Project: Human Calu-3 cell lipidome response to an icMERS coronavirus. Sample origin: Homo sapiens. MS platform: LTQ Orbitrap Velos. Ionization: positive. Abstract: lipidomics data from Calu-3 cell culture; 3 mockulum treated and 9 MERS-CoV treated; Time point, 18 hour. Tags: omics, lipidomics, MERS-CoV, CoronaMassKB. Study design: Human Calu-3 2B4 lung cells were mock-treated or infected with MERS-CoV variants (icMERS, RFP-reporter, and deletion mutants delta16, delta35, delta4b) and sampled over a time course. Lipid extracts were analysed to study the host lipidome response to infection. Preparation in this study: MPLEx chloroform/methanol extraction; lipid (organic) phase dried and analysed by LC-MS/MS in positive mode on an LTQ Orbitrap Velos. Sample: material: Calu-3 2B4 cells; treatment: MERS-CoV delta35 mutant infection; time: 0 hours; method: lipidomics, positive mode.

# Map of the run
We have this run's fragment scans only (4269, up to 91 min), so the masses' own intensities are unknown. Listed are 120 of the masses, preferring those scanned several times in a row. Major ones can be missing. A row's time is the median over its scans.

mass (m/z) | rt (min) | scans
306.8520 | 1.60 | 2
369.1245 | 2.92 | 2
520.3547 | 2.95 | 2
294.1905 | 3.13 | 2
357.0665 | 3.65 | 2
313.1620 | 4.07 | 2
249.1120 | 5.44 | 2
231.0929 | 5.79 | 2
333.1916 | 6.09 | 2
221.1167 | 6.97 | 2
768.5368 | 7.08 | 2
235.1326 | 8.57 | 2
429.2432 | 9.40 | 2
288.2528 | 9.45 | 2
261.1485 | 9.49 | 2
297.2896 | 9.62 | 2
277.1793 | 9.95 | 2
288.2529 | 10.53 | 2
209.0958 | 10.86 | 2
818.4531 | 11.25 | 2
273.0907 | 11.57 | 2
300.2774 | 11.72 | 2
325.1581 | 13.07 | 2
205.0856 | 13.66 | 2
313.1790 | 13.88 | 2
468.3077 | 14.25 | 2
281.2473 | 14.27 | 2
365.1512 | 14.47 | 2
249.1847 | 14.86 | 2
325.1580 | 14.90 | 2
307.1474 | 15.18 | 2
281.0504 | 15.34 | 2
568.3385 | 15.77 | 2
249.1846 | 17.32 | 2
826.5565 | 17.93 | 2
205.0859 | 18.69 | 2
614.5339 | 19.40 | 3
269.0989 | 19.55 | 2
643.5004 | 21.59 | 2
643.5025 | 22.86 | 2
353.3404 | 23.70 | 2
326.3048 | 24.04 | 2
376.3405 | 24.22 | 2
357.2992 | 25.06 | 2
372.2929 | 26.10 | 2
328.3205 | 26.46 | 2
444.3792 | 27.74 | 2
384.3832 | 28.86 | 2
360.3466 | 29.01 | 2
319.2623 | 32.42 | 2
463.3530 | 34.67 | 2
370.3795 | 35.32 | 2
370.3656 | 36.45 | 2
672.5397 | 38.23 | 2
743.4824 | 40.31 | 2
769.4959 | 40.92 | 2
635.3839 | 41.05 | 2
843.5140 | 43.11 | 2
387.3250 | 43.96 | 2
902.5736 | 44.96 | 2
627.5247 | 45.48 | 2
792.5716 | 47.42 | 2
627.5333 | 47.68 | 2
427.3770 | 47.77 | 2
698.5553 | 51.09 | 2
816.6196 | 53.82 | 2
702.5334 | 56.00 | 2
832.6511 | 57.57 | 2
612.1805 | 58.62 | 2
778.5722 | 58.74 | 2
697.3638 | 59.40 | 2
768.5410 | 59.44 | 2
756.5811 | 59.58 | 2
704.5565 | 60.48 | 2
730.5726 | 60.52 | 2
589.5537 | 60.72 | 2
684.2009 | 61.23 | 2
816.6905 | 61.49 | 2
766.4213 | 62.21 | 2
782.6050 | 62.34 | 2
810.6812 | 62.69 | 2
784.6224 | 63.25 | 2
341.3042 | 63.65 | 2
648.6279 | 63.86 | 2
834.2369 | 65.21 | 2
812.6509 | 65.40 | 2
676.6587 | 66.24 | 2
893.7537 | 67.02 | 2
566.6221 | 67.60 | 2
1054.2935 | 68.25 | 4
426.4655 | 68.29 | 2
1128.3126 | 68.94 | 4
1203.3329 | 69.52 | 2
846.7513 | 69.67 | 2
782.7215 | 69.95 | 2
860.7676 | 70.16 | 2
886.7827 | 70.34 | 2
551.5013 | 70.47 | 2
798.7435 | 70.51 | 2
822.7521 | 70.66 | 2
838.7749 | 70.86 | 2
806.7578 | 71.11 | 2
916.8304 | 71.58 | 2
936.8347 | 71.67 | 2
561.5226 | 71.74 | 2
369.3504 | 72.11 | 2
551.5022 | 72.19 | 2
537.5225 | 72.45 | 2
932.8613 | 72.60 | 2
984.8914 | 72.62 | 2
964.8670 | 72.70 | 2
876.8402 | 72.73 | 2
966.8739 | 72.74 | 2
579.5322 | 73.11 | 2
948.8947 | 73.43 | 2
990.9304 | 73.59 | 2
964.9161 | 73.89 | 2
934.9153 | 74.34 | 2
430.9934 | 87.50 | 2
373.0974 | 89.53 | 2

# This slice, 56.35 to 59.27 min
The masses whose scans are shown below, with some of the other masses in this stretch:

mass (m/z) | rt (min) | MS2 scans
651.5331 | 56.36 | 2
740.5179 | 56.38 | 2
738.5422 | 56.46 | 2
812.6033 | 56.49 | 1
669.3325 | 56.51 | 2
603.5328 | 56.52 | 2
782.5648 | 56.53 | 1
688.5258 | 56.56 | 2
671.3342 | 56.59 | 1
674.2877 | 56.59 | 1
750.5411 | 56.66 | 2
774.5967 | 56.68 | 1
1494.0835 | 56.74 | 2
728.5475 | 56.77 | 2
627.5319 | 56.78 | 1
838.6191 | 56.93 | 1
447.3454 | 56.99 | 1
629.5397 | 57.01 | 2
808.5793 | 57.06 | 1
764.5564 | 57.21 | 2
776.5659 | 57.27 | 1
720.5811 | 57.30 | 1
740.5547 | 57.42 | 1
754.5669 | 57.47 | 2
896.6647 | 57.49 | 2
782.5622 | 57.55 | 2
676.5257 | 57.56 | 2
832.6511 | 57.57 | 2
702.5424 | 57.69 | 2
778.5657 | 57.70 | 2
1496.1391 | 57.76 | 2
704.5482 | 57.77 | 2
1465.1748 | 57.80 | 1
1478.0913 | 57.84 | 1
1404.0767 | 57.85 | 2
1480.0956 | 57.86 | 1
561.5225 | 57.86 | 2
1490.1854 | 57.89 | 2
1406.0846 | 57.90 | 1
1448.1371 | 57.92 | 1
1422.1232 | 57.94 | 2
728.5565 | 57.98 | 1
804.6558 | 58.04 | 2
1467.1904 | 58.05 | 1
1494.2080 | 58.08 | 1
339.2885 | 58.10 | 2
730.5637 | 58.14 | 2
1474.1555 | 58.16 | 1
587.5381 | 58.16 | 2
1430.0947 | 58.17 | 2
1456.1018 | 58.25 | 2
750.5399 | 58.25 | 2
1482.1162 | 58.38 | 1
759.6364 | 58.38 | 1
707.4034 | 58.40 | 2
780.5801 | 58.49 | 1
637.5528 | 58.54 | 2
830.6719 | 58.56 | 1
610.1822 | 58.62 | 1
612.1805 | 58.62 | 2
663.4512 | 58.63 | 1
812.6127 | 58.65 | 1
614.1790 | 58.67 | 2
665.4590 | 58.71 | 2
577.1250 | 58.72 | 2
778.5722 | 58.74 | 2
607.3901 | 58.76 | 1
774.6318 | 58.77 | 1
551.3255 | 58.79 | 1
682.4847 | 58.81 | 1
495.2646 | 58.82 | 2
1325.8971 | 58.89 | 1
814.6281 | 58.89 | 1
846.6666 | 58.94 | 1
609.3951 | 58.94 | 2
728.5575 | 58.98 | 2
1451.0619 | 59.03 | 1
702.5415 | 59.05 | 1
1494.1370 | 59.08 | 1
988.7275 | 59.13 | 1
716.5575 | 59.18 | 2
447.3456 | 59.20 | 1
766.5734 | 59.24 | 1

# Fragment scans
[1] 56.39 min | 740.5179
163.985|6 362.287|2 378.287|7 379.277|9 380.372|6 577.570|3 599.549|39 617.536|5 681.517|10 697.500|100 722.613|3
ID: Ion C39H76NNaO8P+, likely [M+Na]+ of C39H76NO8P; structure open. Class: Glycerophospholipids. This scan alone may not settle the call.
Fragment ions: 599.549: C37H76O3P+; 681.517: C38H75NaO6P+ loss of CHNO2

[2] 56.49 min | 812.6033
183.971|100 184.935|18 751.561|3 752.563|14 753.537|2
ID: Ion formula probably C46H85NO8P+. What was isolated is the M+2 isotope of that ion.

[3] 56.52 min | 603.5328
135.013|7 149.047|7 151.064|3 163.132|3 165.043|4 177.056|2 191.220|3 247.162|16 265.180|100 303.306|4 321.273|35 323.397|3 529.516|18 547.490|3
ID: Ion formula probably C39H71O4+.
Fragment ions: 265.180: C16H25O3+

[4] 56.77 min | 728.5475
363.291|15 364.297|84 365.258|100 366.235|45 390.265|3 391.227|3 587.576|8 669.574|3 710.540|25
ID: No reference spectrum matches. Tentative formulas, best first: C41H78NO7S+, score 0.10.

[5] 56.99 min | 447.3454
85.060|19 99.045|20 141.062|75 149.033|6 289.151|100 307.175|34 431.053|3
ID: Ion formula probably C28H47O4+. Much of the strong signal is not assigned to this ion.

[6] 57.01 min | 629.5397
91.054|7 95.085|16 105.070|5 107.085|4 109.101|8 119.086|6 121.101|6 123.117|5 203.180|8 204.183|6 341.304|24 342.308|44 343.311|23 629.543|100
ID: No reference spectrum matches. No formula scored well. Fragments with one fitting formula: 123.117 C9H15+, 121.101 C9H13+, 119.086 C9H11+, 109.101 C8H13+, 107.085 C8H11+, 105.070 C8H9+, 95.085 C7H11+, 91.054 C7H7+.

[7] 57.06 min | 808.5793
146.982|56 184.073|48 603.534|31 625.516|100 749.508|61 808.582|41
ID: Ion formula probably C44H84NNaO8P+. Class: Glycerophospholipids.
Fragment ions: 146.982: C2H5NaO4P+; 603.534: C39H71O4+; 749.508: C41H75NaO8P+ loss of C3H9N; 808.582: C44H84NNaO8P+ (precursor)

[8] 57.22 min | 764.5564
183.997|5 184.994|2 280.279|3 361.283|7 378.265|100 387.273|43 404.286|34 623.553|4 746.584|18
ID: The ion is C44H79NO7P+. Class: Glycerophospholipids. This scan alone may not settle the call.
Fragment ions: 378.265: C22H36NO4+; 623.553: C39H76O3P+

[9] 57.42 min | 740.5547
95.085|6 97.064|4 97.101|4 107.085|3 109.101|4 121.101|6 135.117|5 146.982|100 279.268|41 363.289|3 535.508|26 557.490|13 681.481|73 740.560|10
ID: Ion C40H80NNaO7P+, likely [M+Na]+ of C40H80NO7P; structure open. Class: Glycerophospholipids.
Fragment ions: 95.085: C7H11+; 97.064: C6H9O+; 109.101: C8H13+; 121.101: C9H13+; 135.117: C10H15+; 146.982: C2H5NaO4P+; 279.268: C19H35O+; 535.508: C35H67O3+; 681.481: C37H71NaO7P+ loss of C3H9N; 740.560: C40H80NNaO7P+ (precursor)

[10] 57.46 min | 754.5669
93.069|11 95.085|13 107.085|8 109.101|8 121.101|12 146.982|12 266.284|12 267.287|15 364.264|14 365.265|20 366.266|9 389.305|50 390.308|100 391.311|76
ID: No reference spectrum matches. No formula scored well. Fragments with one fitting formula: 121.101 C9H13+, 109.101 C8H13+, 107.085 C8H11+, 95.085 C7H11+, 93.069 C7H9+.

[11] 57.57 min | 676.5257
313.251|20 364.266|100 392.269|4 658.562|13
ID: Ion formula probably C37H75NO7P+.

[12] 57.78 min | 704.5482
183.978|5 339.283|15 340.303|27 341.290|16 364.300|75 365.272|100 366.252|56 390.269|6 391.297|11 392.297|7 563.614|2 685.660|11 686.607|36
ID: Ion formula probably C39H77NO7P+. What was isolated is the M+2 isotope of that ion.

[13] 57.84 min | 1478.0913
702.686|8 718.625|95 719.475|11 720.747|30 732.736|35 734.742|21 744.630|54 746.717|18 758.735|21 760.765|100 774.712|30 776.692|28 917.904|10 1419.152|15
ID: Ion formula probably C82H156N2NaO14P2+. Another ion of the same compound would help confirm this. Much of the strong signal is not assigned to this ion.

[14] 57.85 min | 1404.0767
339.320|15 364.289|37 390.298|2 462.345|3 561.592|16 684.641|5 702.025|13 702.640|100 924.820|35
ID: Ion formula probably C78H153N2O14P2+. Another ion of the same compound would help confirm this. Much of the strong signal is not assigned to this ion.

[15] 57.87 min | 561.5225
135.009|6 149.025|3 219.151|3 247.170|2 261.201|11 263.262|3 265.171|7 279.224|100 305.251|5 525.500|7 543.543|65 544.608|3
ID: Ion formula probably C37H69O3+. This scan alone may not settle the call. Much of the strong signal is not assigned to this ion.

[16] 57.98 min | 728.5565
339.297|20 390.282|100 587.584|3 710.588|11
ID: The ion is C41H79NO7P+. This scan alone may not settle the call.

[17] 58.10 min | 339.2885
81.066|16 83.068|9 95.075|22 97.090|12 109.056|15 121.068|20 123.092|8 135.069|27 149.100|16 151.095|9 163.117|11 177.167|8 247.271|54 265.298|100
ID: The ion is C21H39O3+. This scan alone may not settle the call.

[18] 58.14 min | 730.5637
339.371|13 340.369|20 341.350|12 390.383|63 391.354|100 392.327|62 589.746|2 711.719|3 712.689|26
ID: Ion formula probably C41H79NO7P+. What was isolated is the M+2 isotope of that ion.

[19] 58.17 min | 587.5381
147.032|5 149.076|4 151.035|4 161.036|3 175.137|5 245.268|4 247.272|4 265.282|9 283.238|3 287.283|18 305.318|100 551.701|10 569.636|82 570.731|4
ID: Ion formula probably C39H71O3+. This scan alone may not settle the call.

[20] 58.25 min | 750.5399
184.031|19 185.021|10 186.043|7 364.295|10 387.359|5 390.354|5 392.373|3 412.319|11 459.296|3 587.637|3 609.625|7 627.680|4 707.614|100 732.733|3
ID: Ion formula probably C41H78NNaO7P+. This scan alone may not settle the call. Much of the strong signal is not assigned to this ion.

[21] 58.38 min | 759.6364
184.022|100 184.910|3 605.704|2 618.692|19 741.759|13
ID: Ion formula probably C43H88N2O6P+. This scan alone may not settle the call. Much of the strong signal is not assigned to this ion.

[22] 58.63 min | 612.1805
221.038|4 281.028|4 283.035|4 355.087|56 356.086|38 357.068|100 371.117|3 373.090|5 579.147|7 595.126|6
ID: Likely siloxane background ion. This scan alone may not settle the call.

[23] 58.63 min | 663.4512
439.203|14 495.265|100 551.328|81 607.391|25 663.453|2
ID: Likely Tris(2,4-di-tert-butylphenyl)phosphate, CC(C)(C)c1ccc(OP(=O)(Oc2ccc(C(C)(C)C)cc2C(C)(C)C)Oc2ccc(C(C)(C)C)cc2C(C)(C)C)c(C(C)(C)C)c1 or a close isomer (C42H63O4P, [M+H]+). Class: Organic phosphoric acids and derivatives.
Fragment ions: 439.203: C26H32O4P+; 495.265: C30H40O4P+; 551.328: C34H48O4P+; 607.391: C38H56O4P+ loss of C4H8; 663.453: C42H64O4P+ (precursor)
Ranked candidates for C42H63O4P [M+H]+: Tris(2,4-di-tert-butylphenyl)phosphate, CC(C)(C)c1ccc(OP(=O)(Oc2ccc(C(C)(C)C)cc2C(C)(C)C)Oc2ccc(C(C)(C)C)cc2C(C)(C)C)c(C(C)(C)C)c1: 40%; tris(3,5-ditert-butylphenyl) phosphate, CC(C)(C)c1cc(OP(=O)(Oc2cc(C(C)(C)C)cc(C(C)(C)C)c2)Oc2cc(C(C)(C)C)cc(C(C)(C)C)c2)cc(C(C)(C)C)c1: 4%; not listed: 56%

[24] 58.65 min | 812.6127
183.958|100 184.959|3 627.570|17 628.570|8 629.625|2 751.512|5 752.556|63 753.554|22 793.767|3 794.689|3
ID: Ion formula probably C46H87NO8P+. This scan alone may not settle the call. Much of the strong signal is not assigned to this ion.

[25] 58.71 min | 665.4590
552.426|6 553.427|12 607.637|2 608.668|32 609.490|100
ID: Ion formula probably C42H64O4P+. What was isolated is the M+2 isotope of that ion.

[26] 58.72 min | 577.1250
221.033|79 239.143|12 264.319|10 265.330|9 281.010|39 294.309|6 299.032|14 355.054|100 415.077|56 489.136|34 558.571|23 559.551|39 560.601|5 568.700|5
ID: Likely siloxane background ion. This scan alone may not settle the call.

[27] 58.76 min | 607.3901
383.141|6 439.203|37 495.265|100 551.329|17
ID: Ion C38H56O4P+, likely [M+H]+ of C38H55O4P; structure open. Class: Organic phosphoric acids and derivatives.
Fragment ions: 383.141: C22H24O4P+; 439.203: C26H32O4P+; 495.265: C30H40O4P+; 551.329: C34H48O4P+ loss of C4H8
Ranked candidates for C38H55O4P [M+H]+: CC(C)(C)c1ccc(OP(=O)(Oc2ccc(C(C)(C)C)cc2C(C)(C)C)Oc2ccc(C(C)(C)C)cc2C(C)(C)C)cc1 (in silico): 16%; (2-tert-butylphenyl) bis(2,4-ditert-butylphenyl) phosphate, CC(C)(C)c1ccc(OP(=O)(Oc2ccccc2C(C)(C)C)Oc2ccc(C(C)(C)C)cc2C(C)(C)C)c(C(C)(C)C)c1: 4%; not listed: 80%

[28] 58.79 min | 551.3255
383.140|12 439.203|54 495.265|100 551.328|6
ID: Ion C34H48O4P+, likely [M+H]+ of C34H47O4P; structure open.
Fragment ions: 383.140: C22H24O4P+; 439.203: C26H32O4P+; 495.265: C30H40O4P+ loss of C4H8; 551.328: C34H48O4P+ (precursor)
Ranked candidates for C34H47O4P [M+H]+: bis(2,4-ditert-butylphenyl) phenyl phosphate, CC(C)(C)c1ccc(OP(=O)(Oc2ccccc2)Oc2ccc(C(C)(C)C)cc2C(C)(C)C)c(C(C)(C)C)c1: 28%; CC(C)(C)c1ccc(OP(=O)(Oc2ccc(C(C)(C)C)cc2)Oc2ccc(C(C)(C)C)cc2C(C)(C)C)cc1 (in silico): 3%; not listed: 69%

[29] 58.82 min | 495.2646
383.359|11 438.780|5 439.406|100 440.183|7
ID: The ion is C30H40O4P+. This scan alone may not settle the call. Much of the strong signal is not assigned to this ion.

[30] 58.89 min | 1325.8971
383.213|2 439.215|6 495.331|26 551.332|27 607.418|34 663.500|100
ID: Ion formula probably C84H127O8P2+. Another ion of the same compound would help confirm this. Much of the strong signal is not assigned to this ion.

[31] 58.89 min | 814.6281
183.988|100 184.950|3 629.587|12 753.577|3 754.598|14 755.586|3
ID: Ion formula probably C46H89NO8P+. This scan alone may not settle the call.

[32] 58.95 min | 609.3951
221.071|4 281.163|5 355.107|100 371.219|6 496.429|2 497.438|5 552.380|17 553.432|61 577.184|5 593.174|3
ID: Ion formula probably C38H56O4P+. What was isolated is the M+2 isotope of that ion.

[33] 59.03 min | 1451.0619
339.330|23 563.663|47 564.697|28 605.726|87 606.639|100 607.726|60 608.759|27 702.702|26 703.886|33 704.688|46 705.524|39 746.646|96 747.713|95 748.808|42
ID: Ion formula probably C79H154NO17P2+. This scan alone may not settle the call. Much of the strong signal is not assigned to this ion.

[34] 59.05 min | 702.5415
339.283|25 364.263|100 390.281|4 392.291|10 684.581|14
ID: Ion C39H77NO7P+, likely [M+H]+ of C39H76NO7P; structure open. Class: Glycerophospholipids. This scan alone may not settle the call.
Fragment ions: 364.263: C25H34NO+; 392.291: C20H43NO4P+

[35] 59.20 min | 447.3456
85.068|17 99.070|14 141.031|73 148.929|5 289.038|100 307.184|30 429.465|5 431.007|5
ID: Ion formula probably C28H47O4+. Much of the strong signal is not assigned to this ion.

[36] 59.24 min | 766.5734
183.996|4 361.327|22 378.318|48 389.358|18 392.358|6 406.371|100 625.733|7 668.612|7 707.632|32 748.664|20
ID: Ion formula probably C44H81NO7P+.

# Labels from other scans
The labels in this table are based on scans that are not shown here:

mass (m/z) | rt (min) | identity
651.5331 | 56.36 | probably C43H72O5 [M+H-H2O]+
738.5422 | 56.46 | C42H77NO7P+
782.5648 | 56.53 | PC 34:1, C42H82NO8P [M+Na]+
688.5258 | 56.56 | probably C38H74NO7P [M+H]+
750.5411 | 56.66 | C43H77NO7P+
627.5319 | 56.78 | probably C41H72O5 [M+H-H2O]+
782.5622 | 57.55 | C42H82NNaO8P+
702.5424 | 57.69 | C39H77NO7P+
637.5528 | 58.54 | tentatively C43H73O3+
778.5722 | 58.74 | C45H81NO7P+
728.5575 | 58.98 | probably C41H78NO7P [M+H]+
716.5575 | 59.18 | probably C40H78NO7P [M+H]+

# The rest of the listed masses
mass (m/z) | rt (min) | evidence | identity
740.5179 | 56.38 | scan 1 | probably C39H76NO8P [M+Na]+
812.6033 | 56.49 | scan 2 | perhaps an isotope peak of C46H85NO8P+
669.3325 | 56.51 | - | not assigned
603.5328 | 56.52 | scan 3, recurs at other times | tentatively C39H71O4+ (perhaps background, or a peak's tail)
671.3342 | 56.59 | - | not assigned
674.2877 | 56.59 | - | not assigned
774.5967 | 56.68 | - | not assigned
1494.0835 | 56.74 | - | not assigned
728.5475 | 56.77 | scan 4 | not assigned
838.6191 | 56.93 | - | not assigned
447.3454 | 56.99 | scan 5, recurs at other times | tentatively C28H47O4+ (the spectrum may be mixed) (perhaps background, or a peak's tail)
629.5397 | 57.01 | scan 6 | not assigned
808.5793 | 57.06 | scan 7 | tentatively C44H84NNaO8P+
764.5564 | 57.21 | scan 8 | probably C44H79NO7P+
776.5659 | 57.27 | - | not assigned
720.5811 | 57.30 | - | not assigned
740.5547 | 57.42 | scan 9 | probably C40H80NO7P [M+Na]+
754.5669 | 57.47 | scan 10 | not assigned
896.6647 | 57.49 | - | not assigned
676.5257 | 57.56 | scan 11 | tentatively C37H75NO7P+
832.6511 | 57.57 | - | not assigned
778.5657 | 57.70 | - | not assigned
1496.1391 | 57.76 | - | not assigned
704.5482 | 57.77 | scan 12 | perhaps an isotope peak of C39H77NO7P+
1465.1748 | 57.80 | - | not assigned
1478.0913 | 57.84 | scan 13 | tentatively C82H156N2NaO14P2+ (the spectrum may be mixed)
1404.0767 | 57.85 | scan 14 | tentatively C78H153N2O14P2+ (the spectrum may be mixed)
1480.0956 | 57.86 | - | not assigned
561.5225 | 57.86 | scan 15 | tentatively C37H69O3+ (the spectrum may be mixed)
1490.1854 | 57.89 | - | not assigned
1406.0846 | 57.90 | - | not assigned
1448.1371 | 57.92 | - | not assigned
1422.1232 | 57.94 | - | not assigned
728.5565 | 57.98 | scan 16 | probably C41H79NO7P+
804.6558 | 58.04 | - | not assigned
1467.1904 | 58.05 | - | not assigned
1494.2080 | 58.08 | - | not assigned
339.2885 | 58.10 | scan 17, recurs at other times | probably C21H39O3+ (perhaps background, or a peak's tail)
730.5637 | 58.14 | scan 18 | perhaps an isotope peak of C41H79NO7P+
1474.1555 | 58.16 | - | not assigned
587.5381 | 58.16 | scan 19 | tentatively C39H71O3+
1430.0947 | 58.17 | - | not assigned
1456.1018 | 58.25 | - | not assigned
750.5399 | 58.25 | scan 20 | tentatively C41H78NNaO7P+ (the spectrum may be mixed)
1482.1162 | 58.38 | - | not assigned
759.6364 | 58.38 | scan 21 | tentatively C43H88N2O6P+ (the spectrum may be mixed)
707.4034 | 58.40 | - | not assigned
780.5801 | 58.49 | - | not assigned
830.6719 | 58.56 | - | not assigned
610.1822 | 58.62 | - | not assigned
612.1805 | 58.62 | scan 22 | probably a siloxane background ion
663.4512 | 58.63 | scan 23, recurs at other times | likely Tris(2,4-di-tert-butylphenyl)phosphate or an isomer, C42H63O4P [M+H]+, usually a lab contaminant (perhaps background, or a peak's tail)
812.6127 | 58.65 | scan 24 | tentatively C46H87NO8P+ (the spectrum may be mixed)
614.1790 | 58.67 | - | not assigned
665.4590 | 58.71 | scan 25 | perhaps an isotope peak of C42H64O4P+
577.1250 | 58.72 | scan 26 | probably a siloxane background ion
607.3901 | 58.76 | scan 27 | probably C38H55O4P [M+H]+
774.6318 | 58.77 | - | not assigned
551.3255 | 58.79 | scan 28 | probably C34H47O4P [M+H]+
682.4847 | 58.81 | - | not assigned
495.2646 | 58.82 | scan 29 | probably C30H40O4P+ (the spectrum may be mixed)
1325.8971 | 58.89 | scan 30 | tentatively C84H127O8P2+ (the spectrum may be mixed)
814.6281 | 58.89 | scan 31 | tentatively C46H89NO8P+
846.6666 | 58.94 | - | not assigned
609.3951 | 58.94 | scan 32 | perhaps an isotope peak of C38H56O4P+
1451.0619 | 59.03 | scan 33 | tentatively C79H154NO17P2+ (the spectrum may be mixed)
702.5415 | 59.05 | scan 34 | probably C39H76NO7P [M+H]+
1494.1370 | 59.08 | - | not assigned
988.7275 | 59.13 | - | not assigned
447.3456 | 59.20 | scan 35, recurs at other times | tentatively C28H47O4+ (the spectrum may be mixed) (perhaps background, or a peak's tail)
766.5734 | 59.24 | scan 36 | tentatively C44H81NO7P+